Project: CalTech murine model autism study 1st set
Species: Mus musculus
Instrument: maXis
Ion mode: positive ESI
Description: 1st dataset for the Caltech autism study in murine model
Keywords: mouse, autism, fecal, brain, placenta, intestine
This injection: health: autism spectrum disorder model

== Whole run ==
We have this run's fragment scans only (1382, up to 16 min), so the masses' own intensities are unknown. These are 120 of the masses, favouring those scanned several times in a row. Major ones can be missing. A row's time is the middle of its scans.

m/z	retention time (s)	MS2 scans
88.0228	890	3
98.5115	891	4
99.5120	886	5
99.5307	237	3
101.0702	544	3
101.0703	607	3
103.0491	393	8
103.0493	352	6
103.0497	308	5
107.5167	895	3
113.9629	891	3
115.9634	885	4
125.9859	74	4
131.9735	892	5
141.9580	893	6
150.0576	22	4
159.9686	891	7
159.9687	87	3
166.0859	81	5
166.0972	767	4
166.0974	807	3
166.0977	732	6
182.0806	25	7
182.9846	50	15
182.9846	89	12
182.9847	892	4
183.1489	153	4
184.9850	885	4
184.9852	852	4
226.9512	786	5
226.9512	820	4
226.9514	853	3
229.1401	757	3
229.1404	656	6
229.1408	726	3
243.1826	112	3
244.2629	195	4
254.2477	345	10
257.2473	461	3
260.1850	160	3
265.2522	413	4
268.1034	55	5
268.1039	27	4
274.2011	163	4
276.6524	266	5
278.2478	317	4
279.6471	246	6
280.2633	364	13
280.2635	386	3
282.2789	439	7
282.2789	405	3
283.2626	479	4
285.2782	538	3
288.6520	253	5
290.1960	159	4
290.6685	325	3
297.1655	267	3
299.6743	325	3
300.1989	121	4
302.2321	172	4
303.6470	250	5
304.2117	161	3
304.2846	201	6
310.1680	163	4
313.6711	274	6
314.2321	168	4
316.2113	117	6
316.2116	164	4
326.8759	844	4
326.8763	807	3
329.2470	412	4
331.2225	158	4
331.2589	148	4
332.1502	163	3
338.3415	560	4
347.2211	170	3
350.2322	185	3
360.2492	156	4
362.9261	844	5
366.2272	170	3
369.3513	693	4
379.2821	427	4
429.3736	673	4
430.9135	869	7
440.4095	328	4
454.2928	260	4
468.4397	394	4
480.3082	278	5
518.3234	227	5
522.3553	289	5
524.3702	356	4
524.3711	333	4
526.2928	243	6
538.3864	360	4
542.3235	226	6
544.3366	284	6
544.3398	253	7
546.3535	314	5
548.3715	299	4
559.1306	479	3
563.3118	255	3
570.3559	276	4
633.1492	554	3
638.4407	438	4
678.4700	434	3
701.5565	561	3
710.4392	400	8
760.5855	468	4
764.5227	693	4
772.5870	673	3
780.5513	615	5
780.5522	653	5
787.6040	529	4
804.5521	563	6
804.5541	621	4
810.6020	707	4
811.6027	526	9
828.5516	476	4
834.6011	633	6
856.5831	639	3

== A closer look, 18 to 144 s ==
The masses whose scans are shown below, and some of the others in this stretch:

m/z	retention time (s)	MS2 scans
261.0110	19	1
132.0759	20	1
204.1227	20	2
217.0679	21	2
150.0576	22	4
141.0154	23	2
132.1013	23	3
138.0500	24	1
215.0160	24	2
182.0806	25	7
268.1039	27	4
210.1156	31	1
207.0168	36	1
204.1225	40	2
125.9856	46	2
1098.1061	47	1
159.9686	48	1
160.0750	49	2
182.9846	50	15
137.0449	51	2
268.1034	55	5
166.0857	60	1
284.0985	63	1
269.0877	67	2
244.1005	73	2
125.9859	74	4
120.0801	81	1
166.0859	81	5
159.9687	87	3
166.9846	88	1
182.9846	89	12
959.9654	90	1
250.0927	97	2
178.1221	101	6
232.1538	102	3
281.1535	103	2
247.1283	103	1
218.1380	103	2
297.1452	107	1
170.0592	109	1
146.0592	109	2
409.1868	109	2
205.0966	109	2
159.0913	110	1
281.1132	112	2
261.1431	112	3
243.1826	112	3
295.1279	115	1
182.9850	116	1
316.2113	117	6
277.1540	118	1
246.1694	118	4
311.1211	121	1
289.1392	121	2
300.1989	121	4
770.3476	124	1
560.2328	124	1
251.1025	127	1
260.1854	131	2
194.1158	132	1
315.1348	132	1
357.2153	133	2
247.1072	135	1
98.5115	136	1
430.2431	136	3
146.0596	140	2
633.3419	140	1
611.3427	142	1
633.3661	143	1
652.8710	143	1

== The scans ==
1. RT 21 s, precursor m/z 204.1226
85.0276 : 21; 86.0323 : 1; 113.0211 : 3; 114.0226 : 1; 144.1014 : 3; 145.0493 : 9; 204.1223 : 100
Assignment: Composition C9H18NO4+; not identified further.
Peak formulas, by exact mass:
  204.1223 C9H18NO4+ (precursor)
  145.0493 C6H9O4+ (loss of C3H9N)
  144.1014 C7H14NO2+ (loss of C2H4O2)
  85.0276 C4H5O2+ (loss of C5H13NO2)

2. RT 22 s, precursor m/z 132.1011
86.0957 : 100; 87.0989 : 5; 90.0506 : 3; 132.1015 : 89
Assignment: C6H14NO2+; most likely C6H13NO2 as [M+H]+. No structure assigned. Class: Carboxylic acids and derivatives.
Peak formulas, by exact mass:
  132.1015 C6H14NO2+ (precursor)
  86.0957 C5H12N+ (loss of CH2O2)
Candidates for C6H13NO2 [M+H]+, with the chance of each:
  2-(propylamino)propanoic acid, CCCNC(C)C(=O)O (0.06)
  Leucine, CC(C)CC(N)C(=O)O (0.06)
  other (0.88)

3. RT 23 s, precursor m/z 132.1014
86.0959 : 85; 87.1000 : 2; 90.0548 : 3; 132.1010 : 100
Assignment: C6H14NO2+; most likely C6H13NO2 as [M+H]+. No structure assigned.
Peak formulas, by exact mass:
  132.1010 C6H14NO2+ (precursor)
  86.0959 C5H12N+ (loss of CH2O2)
Candidates for C6H13NO2 [M+H]+, with the chance of each:
  2-(propylamino)propanoic acid, CCCNC(C)C(=O)O (0.06)
  Leucine, CC(C)CC(N)C(=O)O (0.06)
  other (0.88)

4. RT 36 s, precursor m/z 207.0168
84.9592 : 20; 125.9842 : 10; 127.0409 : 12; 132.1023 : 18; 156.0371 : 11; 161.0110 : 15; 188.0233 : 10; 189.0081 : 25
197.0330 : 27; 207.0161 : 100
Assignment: Losses from the precursor: CH2O2 to 161.0110. No confident formula. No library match.

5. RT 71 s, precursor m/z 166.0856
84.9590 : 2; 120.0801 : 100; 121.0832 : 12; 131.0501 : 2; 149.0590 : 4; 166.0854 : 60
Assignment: C9H11NO2, seen as [M+H]+; assigned to Phenylalanine, NC(Cc1ccccc1)C(=O)O.
Peak formulas, by exact mass:
  166.0854 C9H12NO2+ (precursor)
  149.0590 C9H9O2+ (loss of NH3)
  120.0801 C8H10N+ phenylalanine immonium
Candidates for C9H11NO2 [M+H]+, with the chance of each:
  Phenylalanine, NC(Cc1ccccc1)C(=O)O (0.93)
  other (0.07)

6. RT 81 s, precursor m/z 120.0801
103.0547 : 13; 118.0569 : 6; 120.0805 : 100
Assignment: Composition C8H10N+; not identified further. Possibly formed in the source.
Peak formulas, by exact mass:
  120.0805 C8H10N+ (precursor)
  103.0547 C8H7+ (loss of NH3)

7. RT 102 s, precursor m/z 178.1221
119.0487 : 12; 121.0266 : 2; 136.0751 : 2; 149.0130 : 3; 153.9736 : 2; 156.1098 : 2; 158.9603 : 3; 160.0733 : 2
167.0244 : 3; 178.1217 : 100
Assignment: C11H16NO+; most likely C11H15NO as [M+H]+. No structure assigned.

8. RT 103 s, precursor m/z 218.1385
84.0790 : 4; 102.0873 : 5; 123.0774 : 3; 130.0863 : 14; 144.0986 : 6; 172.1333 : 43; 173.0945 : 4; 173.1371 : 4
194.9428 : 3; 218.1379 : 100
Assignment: Composition C10H20NO4+; not identified further.
Peak formulas, by exact mass:
  218.1379 C10H20NO4+ (precursor)
  172.1333 C9H18NO2+ (loss of CH2O2)
  130.0863 C6H12NO2+ (loss of C4H8O2)

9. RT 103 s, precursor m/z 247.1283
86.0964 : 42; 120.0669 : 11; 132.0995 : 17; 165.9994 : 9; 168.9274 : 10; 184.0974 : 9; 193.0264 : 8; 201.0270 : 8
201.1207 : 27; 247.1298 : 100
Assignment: C10H19N2O5+; most likely C10H18N2O5 as [M+H]+. No structure assigned.

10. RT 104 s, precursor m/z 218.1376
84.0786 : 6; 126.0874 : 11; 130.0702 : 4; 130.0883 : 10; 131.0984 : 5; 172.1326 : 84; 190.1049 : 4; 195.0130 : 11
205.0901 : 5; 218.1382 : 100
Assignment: Composition C10H20NO4+; not identified further.
Peak formulas, by exact mass:
  218.1382 C10H20NO4+ (precursor)
  172.1326 C9H18NO2+ (loss of CH2O2)

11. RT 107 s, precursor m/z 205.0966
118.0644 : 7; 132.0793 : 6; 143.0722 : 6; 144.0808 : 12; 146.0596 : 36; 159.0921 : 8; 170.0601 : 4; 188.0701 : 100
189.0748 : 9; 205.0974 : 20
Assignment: C11H12N2O2, seen as [M+H]+. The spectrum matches Tryptophan, NC(Cc1c[nH]c2ccccc12)C(=O)O (MSI level 2). The spectrum does not separate it from O=C(O)CNCc1c[nH]c2ccccc12.
Peak formulas, by exact mass:
  205.0974 C11H13N2O2+ (precursor)
  188.0701 C11H10NO2+ (loss of NH3)
  170.0601 C11H8NO+ (loss of H2O + NH3)
  159.0921 C10H11N2+ (loss of CH2O2)
  146.0596 C9H8NO+ (loss of C2H5NO)
  144.0808 C10H10N+ (loss of CH3NO2)
  132.0793 C9H10N+ (loss of C2H3NO2)
  118.0644 C8H8N+ (loss of C3H5NO2)

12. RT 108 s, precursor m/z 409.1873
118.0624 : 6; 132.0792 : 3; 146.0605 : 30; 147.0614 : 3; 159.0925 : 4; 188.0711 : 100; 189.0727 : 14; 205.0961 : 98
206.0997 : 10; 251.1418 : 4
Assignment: Comes out with scan 11, and together they fit one molecule, C11H12N2O2, as [M+H]+ there and [2M+H]+ here. That would make the ion C22H25N4O4+.
Peak formulas, by exact mass:
  205.0961 C11H13N2O2+
  188.0711 C11H10NO2+
  146.0605 C9H8NO+

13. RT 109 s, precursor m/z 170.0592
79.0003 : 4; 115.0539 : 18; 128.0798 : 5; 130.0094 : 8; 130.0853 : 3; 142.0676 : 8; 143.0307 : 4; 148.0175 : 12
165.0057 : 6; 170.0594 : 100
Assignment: Tentative composition C11H8NO+.

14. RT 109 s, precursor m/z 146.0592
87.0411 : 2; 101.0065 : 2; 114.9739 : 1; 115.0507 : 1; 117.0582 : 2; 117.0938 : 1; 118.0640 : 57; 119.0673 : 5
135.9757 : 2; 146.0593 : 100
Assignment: Tentative composition C9H8NO+. A better scan would help confirm this.
Peak formulas, by exact mass:
  146.0593 C9H8NO+ (precursor)
  118.0640 C8H8N+ (loss of CO)

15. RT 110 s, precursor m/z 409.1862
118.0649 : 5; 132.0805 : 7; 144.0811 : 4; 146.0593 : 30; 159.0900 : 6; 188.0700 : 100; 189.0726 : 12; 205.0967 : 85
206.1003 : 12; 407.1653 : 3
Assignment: Appears at about the same time as scan 11, and the two masses fit one molecule, C11H12N2O2, as [M+H]+ there and [2M+H]+ here. That would make the ion C22H25N4O4+.
Peak formulas, by exact mass:
  205.0967 C11H13N2O2+
  188.0700 C11H10NO2+
  159.0900 C10H11N2+
  146.0593 C9H8NO+
  132.0805 C9H10N+
  118.0649 C8H8N+

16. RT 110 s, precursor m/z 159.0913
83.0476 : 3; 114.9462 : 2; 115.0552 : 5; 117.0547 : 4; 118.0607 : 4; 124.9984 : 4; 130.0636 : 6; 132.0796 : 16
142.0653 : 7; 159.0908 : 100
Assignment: C10H11N2+; most likely C10H10N2 as [M+H]+. No structure assigned.

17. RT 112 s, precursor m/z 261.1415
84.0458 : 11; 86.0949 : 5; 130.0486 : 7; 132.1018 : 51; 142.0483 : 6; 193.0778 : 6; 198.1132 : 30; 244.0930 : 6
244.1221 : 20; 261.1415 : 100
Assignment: Losses from the precursor: C5H8 to 193.0778. Fragments with one fitting formula: 86.0949 C5H12N+. No confident formula. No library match.

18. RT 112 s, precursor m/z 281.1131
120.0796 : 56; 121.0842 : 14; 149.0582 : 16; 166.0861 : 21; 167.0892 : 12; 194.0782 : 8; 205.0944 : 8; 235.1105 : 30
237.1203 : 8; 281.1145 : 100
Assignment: C13H17N2O5+; most likely C13H16N2O5 as [M+H]+. No structure assigned.

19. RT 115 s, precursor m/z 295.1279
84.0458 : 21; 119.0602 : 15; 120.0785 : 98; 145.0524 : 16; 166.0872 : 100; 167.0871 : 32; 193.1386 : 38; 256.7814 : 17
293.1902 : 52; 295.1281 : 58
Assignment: Tentative composition C14H19N2O5+.

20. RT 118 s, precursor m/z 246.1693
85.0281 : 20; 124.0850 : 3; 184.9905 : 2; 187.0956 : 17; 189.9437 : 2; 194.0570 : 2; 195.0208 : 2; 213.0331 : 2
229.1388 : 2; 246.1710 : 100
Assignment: Composition C12H24NO4+; not identified further.
Peak formulas, by exact mass:
  246.1710 C12H24NO4+ (precursor)
  187.0956 C9H15O4+ (loss of C3H9N)
  85.0281 C4H5O2+ (loss of C8H19NO2)

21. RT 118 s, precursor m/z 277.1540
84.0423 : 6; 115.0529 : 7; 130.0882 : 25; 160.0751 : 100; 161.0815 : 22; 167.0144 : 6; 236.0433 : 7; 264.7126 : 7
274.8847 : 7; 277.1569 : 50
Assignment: C15H21N2O3+; most likely C15H20N2O3 as [M+H]+. No structure assigned.
Peak formulas, by exact mass:
  277.1569 C15H21N2O3+ (precursor)
  160.0751 C10H10NO+ (loss of C5H11NO2)
  115.0529 C9H7+ (loss of C6H14N2O3)
Candidates for C15H20N2O3 [M+H]+, with the chance of each:
  tert-butyl N-[2-(5-hydroxy-1H-indol-3-yl)ethyl]carbamate, CC(C)(C)OC(=O)NCCc1c[nH]c2ccc(O)cc12 (0.04)
  CC(C)N(CCc1c[nH]c2ccc(O)cc12)CC(=O)O (in silico) (0.04)
  CC(C)OCC(=O)NCCc1c[nH]c2ccc(O)cc12 (0.03)
  other (0.89)

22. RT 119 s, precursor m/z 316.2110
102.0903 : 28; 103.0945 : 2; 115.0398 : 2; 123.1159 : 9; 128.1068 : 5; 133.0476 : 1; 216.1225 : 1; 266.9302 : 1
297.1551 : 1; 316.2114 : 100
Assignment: C16H30NO5+; most likely C16H29NO5 as [M+H]+. No structure assigned.
Peak formulas, by exact mass:
  316.2114 C16H30NO5+ (precursor)
  128.1068 C7H14NO+ (loss of C9H16O4)
  123.1159 C9H15+ (loss of C7H15NO5)
  102.0903 C5H12NO+
Candidates for C16H29NO5 [M+H]+, with the chance of each:
  COC(=O)CCC(=O)OCCN1C(C)(C)CC(O)CC1(C)C (0.11)
  CC1(C)CC(OC(=O)CCCC(=O)O)CC(C)(C)N1CCO (in silico) (0.03)
  COC(=O)CCC(=O)OC1CC(C)(C)N(CCO)C(C)(C)C1 (in silico) (0.03)
  other (0.83)

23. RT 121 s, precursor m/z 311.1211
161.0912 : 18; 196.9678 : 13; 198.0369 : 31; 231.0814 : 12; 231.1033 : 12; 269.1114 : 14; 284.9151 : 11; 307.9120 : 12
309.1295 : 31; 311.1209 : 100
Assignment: Losses from the precursor: C2H2O to 269.1114. Fragments with one fitting formula: 161.0912 C6H13N2O3+. No confident formula. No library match.

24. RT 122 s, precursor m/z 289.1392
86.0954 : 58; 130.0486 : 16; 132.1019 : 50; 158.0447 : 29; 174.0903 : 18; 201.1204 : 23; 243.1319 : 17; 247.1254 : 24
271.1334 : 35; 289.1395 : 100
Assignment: C12H21N2O6+; most likely C12H20N2O6 as [M+H]+. No structure assigned.

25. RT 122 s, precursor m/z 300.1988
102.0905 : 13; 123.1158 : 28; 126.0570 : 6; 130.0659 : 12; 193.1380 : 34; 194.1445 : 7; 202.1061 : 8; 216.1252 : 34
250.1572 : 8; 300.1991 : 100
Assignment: Fragments with one fitting formula: 130.0659 C9H8N+. No confident formula. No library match.

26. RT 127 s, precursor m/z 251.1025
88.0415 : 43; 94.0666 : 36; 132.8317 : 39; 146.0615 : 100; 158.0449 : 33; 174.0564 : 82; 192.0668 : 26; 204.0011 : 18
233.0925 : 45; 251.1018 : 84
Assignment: Composition C12H15N2O4+; not identified further.

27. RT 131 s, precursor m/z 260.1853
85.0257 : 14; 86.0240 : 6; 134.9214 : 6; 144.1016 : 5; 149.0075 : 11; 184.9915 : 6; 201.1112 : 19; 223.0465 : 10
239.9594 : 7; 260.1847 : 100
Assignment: Tentative composition C13H26NO4+.

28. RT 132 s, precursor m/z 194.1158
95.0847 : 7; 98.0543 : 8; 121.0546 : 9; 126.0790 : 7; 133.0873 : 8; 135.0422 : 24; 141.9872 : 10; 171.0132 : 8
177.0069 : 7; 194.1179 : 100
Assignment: Tentative composition C11H16NO2+. A better scan would help confirm this.

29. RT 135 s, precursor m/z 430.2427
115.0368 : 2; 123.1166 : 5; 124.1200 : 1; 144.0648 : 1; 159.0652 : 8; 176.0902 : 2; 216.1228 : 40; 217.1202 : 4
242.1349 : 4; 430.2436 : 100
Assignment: [M+H]+ of C21H35NO8, probably COC(=O)CCC(=O)OCCN1C(C)(C)CC(OC(=O)CCC(=O)OC)CC1(C)C.
Peak formulas, by exact mass:
  430.2436 C21H36NO8+ (precursor)
  217.1202 C14H17O2+
  216.1228 C10H18NO4+
  176.0902 C7H14NO4+
  159.0652 C7H11O4+ (piece *CCOC(=O)CCC(=O)OC)
  123.1166 C9H15+
Candidates for C21H35NO8 [M+H]+, with the chance of each:
  COC(=O)CCC(=O)OCCN1C(C)(C)CC(OC(=O)CCC(=O)OC)CC1(C)C (0.75)
  other (0.25)

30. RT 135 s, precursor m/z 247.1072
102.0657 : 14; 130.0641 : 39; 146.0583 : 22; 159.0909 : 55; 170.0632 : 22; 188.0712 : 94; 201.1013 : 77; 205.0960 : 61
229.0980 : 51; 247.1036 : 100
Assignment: C13H14N2O3, [M+H]+: N-Acetyltryptophan or an isomer (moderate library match). N(=C(C)O)C(Cc1c[nH]c2ccccc12)C(=O)O.
Peak formulas, by exact mass:
  229.0980 C13H13N2O2+ (loss of H2O)
  205.0960 C11H13N2O2+ (loss of C2H2O)
  201.1013 C12H13N2O+ (loss of CH2O2)
  188.0712 C11H10NO2+ (loss of C2H5NO)
  159.0909 C10H11N2+ (loss of C3H4O3)
  146.0583 C9H8NO+ (loss of C4H7NO2)
  130.0641 C9H8N+ (loss of C4H7NO3)

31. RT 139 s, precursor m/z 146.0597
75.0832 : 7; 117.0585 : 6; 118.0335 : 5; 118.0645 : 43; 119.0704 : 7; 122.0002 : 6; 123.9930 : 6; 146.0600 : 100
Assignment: Composition C9H8NO+; not identified further.
Peak formulas, by exact mass:
  146.0600 C9H8NO+ (precursor)
  118.0645 C8H8N+ (loss of CO)

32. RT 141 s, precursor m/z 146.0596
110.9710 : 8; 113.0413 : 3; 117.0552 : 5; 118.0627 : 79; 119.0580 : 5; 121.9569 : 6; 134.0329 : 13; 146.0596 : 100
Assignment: Composition C9H8NO+; not identified further.

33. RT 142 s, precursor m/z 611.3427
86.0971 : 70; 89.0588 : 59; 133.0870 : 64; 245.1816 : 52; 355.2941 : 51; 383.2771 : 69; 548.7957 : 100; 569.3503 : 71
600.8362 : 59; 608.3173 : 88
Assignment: Fragments with one fitting formula: 89.0588 C4H9O2+, 86.0971 C5H12N+. No confident formula. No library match.

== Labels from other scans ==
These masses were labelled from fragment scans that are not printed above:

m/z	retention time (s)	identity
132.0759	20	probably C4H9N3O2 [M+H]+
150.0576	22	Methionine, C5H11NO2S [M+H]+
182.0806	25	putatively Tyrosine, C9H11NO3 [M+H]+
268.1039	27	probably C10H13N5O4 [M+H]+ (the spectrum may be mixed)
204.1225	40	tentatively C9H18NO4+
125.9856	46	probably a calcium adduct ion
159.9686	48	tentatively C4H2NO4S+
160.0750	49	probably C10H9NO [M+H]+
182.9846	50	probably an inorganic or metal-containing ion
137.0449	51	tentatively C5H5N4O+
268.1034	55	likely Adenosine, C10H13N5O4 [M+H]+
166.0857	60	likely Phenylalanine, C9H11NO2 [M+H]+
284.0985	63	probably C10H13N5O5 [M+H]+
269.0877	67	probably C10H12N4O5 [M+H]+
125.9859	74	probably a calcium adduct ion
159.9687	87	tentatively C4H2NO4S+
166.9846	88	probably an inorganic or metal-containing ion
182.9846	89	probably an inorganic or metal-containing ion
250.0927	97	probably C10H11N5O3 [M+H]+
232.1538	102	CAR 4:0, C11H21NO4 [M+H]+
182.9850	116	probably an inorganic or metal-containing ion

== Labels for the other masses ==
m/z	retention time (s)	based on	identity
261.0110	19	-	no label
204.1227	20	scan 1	C9H18NO4+
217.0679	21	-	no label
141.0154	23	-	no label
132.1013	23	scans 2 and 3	probably C6H13NO2 [M+H]+
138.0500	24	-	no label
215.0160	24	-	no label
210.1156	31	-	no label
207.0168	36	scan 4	no label
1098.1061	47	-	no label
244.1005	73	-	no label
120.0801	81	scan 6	probably C8H10N+
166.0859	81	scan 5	Phenylalanine, C9H11NO2 [M+H]+
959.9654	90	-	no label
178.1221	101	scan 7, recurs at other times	probably C11H15NO [M+H]+ (perhaps background, or a peak's tail)
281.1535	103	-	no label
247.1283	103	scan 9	probably C10H18N2O5 [M+H]+
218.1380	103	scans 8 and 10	C10H20NO4+
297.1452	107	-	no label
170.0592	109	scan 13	tentatively C11H8NO+
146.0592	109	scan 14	tentatively C9H8NO+
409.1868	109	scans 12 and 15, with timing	probably [2M+H]+ of the molecule that gives 205.0966 (putatively Tryptophan or an isomer)
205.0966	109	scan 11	putatively Tryptophan or an isomer, C11H12N2O2 [M+H]+
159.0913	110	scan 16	probably C10H10N2 [M+H]+
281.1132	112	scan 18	probably C13H16N2O5 [M+H]+
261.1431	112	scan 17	no label
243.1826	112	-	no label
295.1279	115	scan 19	tentatively C14H19N2O5+
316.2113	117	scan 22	probably C16H29NO5 [M+H]+
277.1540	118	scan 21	probably C15H20N2O3 [M+H]+
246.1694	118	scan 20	C12H24NO4+
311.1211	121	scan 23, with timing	probably [M+Na]+ of the molecule that gives 289.1392 (C12H20N2O6)
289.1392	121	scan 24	probably C12H20N2O6 [M+H]+
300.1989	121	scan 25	no label
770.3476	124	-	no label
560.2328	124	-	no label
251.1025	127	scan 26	probably C12H15N2O4+
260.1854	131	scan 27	tentatively C13H26NO4+
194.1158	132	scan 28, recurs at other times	tentatively C11H16NO2+ (perhaps background, or a peak's tail)
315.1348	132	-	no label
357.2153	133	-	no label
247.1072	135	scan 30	tentatively N-Acetyltryptophan or an isomer, C13H14N2O3 [M+H]+
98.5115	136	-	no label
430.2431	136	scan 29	likely COC(=O)CCC(=O)OCCN1C(C)(C)CC(OC(=O)CCC(=O)OC)CC1(C)C, C21H35NO8 [M+H]+, usually a lab contaminant
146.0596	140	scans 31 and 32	C9H8NO+
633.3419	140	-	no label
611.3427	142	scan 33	no label
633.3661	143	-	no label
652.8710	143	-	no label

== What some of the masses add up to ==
- At 109 s, 2 masses probably come from one molecule, putatively Tryptophan or an isomer (C11H12N2O2): 205.0966 [M+H]+ and 409.1868 [2M+H]+.
- At 121 s, 2 masses probably come from one molecule, C12H20N2O6: 289.1392 [M+H]+ and 311.1211 [M+Na]+.